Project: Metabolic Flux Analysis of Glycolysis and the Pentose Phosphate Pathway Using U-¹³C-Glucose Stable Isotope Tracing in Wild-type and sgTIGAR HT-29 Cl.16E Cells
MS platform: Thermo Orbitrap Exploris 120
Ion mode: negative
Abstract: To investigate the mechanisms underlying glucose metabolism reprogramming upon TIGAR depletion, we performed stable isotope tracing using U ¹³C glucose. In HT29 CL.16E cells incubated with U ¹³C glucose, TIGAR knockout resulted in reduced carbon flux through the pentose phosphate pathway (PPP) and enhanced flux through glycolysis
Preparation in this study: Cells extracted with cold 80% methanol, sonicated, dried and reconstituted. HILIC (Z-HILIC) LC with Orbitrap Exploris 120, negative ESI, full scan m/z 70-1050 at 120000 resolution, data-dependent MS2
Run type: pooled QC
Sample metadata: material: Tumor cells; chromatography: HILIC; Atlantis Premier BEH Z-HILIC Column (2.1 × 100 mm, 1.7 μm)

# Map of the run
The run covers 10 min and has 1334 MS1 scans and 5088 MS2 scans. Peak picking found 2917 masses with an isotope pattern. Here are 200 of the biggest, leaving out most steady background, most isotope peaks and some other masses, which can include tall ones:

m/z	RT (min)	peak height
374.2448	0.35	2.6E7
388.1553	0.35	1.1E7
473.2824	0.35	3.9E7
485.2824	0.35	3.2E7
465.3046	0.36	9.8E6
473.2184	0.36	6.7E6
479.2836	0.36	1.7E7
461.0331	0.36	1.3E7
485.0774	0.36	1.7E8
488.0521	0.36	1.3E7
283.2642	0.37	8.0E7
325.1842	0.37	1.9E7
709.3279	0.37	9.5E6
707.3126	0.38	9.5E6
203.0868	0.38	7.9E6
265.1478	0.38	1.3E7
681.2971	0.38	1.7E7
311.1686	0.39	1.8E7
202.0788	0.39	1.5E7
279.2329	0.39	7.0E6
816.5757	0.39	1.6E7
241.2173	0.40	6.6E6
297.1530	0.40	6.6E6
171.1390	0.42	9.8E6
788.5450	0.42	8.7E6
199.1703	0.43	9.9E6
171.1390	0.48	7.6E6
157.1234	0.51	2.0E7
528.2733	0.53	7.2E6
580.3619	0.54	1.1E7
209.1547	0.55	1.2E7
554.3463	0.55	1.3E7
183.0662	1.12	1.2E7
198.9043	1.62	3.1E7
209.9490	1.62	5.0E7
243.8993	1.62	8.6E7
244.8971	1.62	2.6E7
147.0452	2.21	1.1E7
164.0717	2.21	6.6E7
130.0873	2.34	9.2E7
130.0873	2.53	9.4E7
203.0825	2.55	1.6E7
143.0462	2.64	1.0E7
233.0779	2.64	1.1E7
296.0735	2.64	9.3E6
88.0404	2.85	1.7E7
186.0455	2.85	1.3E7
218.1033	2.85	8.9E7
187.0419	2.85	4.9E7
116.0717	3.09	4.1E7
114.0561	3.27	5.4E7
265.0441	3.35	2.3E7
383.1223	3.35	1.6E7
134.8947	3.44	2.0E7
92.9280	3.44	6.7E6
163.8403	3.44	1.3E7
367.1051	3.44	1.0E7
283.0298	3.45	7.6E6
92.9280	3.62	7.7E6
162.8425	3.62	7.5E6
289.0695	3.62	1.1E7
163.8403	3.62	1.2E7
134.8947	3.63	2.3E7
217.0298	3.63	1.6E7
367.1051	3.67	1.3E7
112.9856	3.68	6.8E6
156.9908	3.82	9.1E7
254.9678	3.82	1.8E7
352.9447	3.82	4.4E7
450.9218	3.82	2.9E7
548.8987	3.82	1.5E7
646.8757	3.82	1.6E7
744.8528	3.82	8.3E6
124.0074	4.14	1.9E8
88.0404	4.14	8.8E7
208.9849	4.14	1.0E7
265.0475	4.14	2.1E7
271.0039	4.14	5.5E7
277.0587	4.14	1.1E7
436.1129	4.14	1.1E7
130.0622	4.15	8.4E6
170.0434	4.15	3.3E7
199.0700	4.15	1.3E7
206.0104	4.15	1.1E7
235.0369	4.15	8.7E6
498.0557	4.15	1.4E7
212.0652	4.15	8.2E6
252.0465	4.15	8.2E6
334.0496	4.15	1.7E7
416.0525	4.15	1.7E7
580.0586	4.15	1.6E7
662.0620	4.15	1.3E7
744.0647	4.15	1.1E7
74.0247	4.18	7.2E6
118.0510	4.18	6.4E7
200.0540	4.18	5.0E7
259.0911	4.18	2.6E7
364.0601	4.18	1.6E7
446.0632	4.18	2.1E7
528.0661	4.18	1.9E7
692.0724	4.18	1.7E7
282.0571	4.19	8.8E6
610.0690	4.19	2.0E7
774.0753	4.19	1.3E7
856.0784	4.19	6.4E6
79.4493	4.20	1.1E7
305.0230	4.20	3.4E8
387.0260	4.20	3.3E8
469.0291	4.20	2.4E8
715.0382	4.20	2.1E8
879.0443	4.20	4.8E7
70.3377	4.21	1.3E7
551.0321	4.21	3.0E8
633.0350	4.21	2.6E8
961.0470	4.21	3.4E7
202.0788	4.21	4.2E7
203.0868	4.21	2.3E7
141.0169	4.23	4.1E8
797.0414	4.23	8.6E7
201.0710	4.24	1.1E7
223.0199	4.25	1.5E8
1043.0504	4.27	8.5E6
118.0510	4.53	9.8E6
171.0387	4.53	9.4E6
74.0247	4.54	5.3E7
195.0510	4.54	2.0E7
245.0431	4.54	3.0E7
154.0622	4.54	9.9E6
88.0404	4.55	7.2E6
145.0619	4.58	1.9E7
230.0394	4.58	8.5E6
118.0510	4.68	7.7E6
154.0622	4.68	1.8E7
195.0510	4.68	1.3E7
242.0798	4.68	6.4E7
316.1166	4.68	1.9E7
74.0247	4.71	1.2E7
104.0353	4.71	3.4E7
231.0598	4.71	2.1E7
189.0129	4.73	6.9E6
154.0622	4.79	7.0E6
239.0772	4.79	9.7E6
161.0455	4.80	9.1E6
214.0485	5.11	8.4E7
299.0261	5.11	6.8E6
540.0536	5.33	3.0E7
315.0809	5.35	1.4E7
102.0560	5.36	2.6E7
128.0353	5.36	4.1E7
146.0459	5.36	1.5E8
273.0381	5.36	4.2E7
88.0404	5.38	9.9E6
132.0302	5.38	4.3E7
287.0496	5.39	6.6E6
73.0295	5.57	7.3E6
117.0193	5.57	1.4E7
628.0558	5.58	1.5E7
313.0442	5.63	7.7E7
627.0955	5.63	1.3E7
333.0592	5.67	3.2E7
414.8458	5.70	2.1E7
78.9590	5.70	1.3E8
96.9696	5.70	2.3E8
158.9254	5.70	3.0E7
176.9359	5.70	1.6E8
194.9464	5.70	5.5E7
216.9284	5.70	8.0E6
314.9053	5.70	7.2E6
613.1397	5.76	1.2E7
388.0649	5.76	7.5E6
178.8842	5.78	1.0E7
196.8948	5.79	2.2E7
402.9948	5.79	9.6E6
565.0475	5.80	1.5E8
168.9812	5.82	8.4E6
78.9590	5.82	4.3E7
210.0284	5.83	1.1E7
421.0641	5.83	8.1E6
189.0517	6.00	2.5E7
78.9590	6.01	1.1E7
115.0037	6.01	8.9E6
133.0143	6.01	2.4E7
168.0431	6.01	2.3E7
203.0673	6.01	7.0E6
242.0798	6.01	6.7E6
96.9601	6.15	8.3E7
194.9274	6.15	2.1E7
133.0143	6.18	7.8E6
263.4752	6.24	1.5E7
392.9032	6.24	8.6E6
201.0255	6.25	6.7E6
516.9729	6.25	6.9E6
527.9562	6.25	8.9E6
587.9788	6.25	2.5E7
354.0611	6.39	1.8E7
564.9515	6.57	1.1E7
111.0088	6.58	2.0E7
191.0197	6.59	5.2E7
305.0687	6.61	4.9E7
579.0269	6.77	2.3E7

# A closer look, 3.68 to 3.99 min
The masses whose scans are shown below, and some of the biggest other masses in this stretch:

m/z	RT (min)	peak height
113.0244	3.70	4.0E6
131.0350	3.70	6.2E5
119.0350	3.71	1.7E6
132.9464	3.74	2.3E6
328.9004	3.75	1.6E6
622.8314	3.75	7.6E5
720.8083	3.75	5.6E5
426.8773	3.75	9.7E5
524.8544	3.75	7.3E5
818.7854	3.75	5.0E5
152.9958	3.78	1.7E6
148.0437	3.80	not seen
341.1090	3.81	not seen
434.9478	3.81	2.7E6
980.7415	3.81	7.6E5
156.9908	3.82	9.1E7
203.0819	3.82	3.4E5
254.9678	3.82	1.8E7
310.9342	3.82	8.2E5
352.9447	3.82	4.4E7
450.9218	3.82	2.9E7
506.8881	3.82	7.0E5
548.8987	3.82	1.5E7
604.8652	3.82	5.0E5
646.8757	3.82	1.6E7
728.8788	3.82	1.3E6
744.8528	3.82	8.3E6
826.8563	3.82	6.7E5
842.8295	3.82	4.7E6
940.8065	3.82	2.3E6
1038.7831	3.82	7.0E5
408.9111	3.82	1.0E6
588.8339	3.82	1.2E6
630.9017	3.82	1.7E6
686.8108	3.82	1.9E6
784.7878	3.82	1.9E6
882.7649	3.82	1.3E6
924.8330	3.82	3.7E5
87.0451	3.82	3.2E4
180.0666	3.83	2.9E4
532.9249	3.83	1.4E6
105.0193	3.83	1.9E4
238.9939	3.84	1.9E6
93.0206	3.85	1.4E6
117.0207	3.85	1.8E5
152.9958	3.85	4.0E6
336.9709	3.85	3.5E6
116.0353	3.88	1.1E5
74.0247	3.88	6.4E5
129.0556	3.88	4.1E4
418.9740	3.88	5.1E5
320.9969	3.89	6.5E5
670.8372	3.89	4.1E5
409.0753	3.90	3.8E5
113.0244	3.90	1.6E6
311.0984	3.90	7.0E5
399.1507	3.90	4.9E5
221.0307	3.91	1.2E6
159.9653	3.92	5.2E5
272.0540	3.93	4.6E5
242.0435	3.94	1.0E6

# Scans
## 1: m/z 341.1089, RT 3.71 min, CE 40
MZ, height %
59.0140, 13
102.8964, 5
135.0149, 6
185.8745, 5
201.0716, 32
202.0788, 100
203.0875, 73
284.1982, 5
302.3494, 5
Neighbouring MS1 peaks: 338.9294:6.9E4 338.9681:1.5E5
Fragments with one fitting formula: 59.0140 C2H3O2-. Candidate ion formulas, none certain: C15H22N2O3PS- 0.51. If right, neutral C15H23N2O3PS, [M-H]-. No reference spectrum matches.

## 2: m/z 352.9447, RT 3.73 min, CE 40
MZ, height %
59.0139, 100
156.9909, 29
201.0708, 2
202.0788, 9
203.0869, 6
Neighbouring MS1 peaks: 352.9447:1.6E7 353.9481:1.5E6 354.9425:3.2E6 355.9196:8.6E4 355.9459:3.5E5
Probably not a sample metabolite as such: salt cluster ion, C6H12O10PK2-.

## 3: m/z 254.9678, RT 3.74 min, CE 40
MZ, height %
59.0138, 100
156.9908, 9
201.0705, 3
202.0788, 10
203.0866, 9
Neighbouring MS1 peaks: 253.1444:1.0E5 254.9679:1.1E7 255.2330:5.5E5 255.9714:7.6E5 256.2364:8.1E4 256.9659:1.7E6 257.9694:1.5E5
Probably not a sample metabolite as such: salt cluster ion, C4H9O8PK-.

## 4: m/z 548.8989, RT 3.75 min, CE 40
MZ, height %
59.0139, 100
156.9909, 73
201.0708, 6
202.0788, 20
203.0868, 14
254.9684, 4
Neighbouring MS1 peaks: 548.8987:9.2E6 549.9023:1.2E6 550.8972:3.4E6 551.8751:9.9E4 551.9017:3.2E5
Probably not a sample metabolite as such: salt cluster ion, C6H8O14F6P2Na3-.

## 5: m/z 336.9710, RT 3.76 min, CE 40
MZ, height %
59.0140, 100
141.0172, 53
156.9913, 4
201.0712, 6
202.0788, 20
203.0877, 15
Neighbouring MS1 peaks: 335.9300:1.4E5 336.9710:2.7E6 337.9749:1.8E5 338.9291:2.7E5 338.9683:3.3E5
Probably not a sample metabolite as such: salt cluster ion, C8H12O8NaK2-.

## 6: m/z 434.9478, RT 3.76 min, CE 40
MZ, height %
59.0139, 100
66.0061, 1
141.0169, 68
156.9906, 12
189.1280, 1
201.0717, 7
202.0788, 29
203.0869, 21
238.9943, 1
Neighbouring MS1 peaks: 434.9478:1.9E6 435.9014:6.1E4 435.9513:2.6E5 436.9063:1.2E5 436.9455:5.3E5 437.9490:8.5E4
Probably not a sample metabolite as such: salt cluster ion, C8H15O12PNaK2-.

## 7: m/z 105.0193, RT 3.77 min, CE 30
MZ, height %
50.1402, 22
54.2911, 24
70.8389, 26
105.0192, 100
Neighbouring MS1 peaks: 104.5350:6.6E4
Ion formula C3H5O4-; adduct and structure open. This scan alone may not settle the call.

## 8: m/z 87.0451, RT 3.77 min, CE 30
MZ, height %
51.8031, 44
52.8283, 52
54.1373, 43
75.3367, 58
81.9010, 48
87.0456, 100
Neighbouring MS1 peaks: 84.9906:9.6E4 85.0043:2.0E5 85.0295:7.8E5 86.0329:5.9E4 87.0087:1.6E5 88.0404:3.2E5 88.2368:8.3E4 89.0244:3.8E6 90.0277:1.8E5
Ion formula C4H7O2-; adduct and structure open. May be an in-source fragment.

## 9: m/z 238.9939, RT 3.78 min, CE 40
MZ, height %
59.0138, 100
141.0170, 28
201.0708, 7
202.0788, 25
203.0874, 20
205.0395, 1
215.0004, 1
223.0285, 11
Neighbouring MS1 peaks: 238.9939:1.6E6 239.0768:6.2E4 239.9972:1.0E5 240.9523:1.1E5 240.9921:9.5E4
Probably not a sample metabolite as such: salt cluster ion, C4H9O8PNa-.

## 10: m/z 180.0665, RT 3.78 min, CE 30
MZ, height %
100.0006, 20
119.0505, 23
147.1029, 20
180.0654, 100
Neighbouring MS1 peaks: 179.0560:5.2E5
Likely formula C9H11NO3 ([M-H]-, ion C9H10NO3-).

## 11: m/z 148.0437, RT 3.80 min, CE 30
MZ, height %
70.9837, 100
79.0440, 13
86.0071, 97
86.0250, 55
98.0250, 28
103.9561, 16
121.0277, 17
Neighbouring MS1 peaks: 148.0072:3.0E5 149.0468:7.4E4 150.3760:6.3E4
Likely formula C5H11NO2S ([M-H]-, ion C5H10NO2S-).
Assigned peaks:
86.0071 C3H4NS- (loss of C2H6O2)
86.0250 C3H4NO2- (loss of C2H6S)
98.0250 C4H4NO2-
Possible structures for C5H11NO2S [M-H]- (probability):
Methionine, CSCCC(N)C(=O)O: 15%
2-amino-3-dimethylsulfoniopropanoate, C[S+](C)CC(N)C(=O)[O-]: 9%
none of these: 76%

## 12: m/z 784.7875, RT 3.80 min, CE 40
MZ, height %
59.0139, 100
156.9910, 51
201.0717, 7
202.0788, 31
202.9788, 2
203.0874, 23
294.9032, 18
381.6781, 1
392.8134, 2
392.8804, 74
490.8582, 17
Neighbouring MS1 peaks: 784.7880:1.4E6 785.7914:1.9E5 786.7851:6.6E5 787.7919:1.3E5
Probably not a sample metabolite as such: salt cluster ion, C9H13O24S2Na6K2-.

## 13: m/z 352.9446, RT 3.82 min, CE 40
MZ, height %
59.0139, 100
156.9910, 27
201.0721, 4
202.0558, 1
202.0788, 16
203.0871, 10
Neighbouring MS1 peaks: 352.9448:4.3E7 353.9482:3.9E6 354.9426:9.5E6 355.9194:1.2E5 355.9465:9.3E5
Probably not a sample metabolite as such: salt cluster ion, C6H12O10PK2-.

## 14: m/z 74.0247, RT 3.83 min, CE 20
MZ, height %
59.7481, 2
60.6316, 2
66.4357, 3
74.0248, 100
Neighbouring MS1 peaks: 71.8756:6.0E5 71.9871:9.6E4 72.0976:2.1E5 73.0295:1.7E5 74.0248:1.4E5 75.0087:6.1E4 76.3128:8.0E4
Ion formula C2H4NO2-; adduct and structure open. May be an in-source fragment.

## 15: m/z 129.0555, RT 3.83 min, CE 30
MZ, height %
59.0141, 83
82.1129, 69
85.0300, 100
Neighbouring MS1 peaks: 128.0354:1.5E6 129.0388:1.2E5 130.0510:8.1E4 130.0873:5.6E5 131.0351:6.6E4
Likely formula C6H10O3 ([M-H]-, ion C6H9O3-).
Assigned peaks:
59.0141 C2H3O2- (loss of C4H6O)
85.0300 C4H5O2- (loss of C2H4O)

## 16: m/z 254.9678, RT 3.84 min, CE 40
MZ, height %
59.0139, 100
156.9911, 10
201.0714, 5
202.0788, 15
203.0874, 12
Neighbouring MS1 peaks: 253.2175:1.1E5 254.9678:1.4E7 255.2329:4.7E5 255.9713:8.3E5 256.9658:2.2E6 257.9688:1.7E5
Probably not a sample metabolite as such: salt cluster ion, C4H9O8PK-.

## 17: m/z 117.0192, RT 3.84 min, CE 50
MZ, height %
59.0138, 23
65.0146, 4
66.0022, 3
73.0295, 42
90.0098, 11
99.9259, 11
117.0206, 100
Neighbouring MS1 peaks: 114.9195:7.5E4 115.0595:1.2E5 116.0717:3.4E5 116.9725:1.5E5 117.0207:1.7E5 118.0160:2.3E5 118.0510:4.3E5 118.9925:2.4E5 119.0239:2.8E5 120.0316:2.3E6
Ion formula C4H5O4-; adduct and structure open.
Assigned peaks:
59.0138 C2H3O2- (loss of C2H2O2)
73.0295 C3H5O2- (loss of CO2)
117.0206 C4H5O4- (precursor)

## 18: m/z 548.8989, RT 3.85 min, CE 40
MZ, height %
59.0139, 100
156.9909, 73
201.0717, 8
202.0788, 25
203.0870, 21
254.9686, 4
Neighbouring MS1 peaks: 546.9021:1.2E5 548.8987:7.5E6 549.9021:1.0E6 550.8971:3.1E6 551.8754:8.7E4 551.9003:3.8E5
Probably not a sample metabolite as such: salt cluster ion, C6H8O14F6P2Na3-.

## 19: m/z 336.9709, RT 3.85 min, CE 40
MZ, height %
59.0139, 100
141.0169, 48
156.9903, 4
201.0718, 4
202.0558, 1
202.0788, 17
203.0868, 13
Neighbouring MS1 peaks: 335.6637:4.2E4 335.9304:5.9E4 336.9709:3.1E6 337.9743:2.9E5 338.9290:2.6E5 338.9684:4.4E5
Probably not a sample metabolite as such: salt cluster ion, C8H12O8NaK2-.

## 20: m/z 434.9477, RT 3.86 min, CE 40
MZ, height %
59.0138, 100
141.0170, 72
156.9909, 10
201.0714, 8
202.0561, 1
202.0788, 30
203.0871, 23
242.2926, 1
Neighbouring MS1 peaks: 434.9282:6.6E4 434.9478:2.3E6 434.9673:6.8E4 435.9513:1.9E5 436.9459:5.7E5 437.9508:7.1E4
Probably not a sample metabolite as such: salt cluster ion, C8H15O12PNaK2-.

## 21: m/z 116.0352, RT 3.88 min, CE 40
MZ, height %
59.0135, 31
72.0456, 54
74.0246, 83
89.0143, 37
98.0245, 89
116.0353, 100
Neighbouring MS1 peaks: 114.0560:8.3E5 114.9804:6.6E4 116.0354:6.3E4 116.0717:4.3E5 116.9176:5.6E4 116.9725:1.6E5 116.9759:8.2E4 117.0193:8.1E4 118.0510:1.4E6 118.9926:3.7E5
Ion formula C4H6NO3-; adduct and structure open.
Assigned peaks:
59.0135 C2H3O2- (loss of C2H3NO)
72.0456 C3H6NO- (loss of CO2)
74.0246 C2H4NO2- (loss of C2H2O)
98.0245 C4H4NO2- (loss of H2O)
116.0353 C4H6NO3- (precursor)

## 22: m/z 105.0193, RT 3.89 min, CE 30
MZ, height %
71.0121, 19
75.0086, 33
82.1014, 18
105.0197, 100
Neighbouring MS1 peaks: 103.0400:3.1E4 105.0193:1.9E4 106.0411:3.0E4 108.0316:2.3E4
Ion formula C3H5O4-; adduct and structure open.

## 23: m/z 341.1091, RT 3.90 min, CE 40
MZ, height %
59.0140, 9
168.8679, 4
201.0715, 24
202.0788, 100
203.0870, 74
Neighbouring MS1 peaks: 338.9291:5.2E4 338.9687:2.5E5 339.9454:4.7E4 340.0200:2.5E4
Fragments with one fitting formula: 59.0140 C2H3O2-. Candidate ion formulas, none certain: C15H22N2O3PS- 0.56. If right, neutral C15H23N2O3PS, [M-H]-. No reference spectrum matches.

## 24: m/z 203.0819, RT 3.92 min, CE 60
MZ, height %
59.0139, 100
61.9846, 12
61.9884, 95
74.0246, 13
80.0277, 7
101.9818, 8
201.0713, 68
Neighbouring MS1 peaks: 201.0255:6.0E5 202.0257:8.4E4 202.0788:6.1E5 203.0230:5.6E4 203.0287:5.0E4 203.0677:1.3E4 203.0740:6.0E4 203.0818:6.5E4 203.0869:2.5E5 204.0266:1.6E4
Fragments with one fitting formula: 74.0246 C2H4NO2-, 59.0139 C2H3O2-. No confident formula. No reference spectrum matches. The spectrum may be mixed.

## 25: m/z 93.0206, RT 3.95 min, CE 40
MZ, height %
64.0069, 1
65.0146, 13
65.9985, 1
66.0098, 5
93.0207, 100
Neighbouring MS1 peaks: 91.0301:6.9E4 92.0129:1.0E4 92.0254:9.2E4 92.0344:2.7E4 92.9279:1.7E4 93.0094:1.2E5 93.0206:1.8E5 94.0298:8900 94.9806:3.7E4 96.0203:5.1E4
Likely formula C3H2N4 ([M-H]-, ion C3HN4-).

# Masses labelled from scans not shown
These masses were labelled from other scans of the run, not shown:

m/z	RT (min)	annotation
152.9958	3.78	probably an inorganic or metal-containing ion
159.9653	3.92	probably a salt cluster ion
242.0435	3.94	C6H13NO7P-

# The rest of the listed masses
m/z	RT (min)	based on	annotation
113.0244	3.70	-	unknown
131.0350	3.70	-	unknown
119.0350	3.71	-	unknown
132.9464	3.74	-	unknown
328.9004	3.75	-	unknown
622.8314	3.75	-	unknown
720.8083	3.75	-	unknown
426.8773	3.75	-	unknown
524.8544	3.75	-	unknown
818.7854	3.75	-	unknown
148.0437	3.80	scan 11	probably C5H11NO2S [M-H]- (not in the survey scan, so doubtful)
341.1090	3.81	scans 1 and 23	unknown
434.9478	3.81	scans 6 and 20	probably a salt cluster ion
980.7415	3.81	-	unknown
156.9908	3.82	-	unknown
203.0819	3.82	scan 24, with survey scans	probably an isotope peak of 202.0788
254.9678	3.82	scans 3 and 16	probably a salt cluster ion
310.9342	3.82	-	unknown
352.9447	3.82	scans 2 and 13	probably a salt cluster ion
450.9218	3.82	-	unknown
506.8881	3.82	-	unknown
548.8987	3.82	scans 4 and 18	probably a salt cluster ion
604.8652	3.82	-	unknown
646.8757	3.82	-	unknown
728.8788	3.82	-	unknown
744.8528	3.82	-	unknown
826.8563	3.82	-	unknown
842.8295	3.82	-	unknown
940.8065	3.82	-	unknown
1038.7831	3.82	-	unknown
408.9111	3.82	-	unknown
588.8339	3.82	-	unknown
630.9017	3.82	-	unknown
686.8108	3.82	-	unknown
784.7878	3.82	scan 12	probably a salt cluster ion
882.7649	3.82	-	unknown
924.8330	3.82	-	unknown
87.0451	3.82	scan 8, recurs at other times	probably C4H7O2- (perhaps background, or a peak's tail)
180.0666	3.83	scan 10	probably C9H11NO3 [M-H]-
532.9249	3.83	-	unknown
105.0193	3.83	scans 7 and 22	probably C3H5O4-
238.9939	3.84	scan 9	probably a salt cluster ion
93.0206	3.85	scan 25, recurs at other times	probably C3H2N4 [M-H]- (perhaps background, or a peak's tail)
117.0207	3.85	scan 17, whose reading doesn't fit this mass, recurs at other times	unknown (perhaps background, or a peak's tail)
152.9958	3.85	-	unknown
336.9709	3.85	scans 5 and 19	probably a salt cluster ion
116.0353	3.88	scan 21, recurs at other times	C4H6NO3- (perhaps background, or a peak's tail)
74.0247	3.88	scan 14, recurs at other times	probably C2H4NO2- (perhaps background, or a peak's tail)
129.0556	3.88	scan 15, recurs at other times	probably C6H10O3 [M-H]- (perhaps background, or a peak's tail)
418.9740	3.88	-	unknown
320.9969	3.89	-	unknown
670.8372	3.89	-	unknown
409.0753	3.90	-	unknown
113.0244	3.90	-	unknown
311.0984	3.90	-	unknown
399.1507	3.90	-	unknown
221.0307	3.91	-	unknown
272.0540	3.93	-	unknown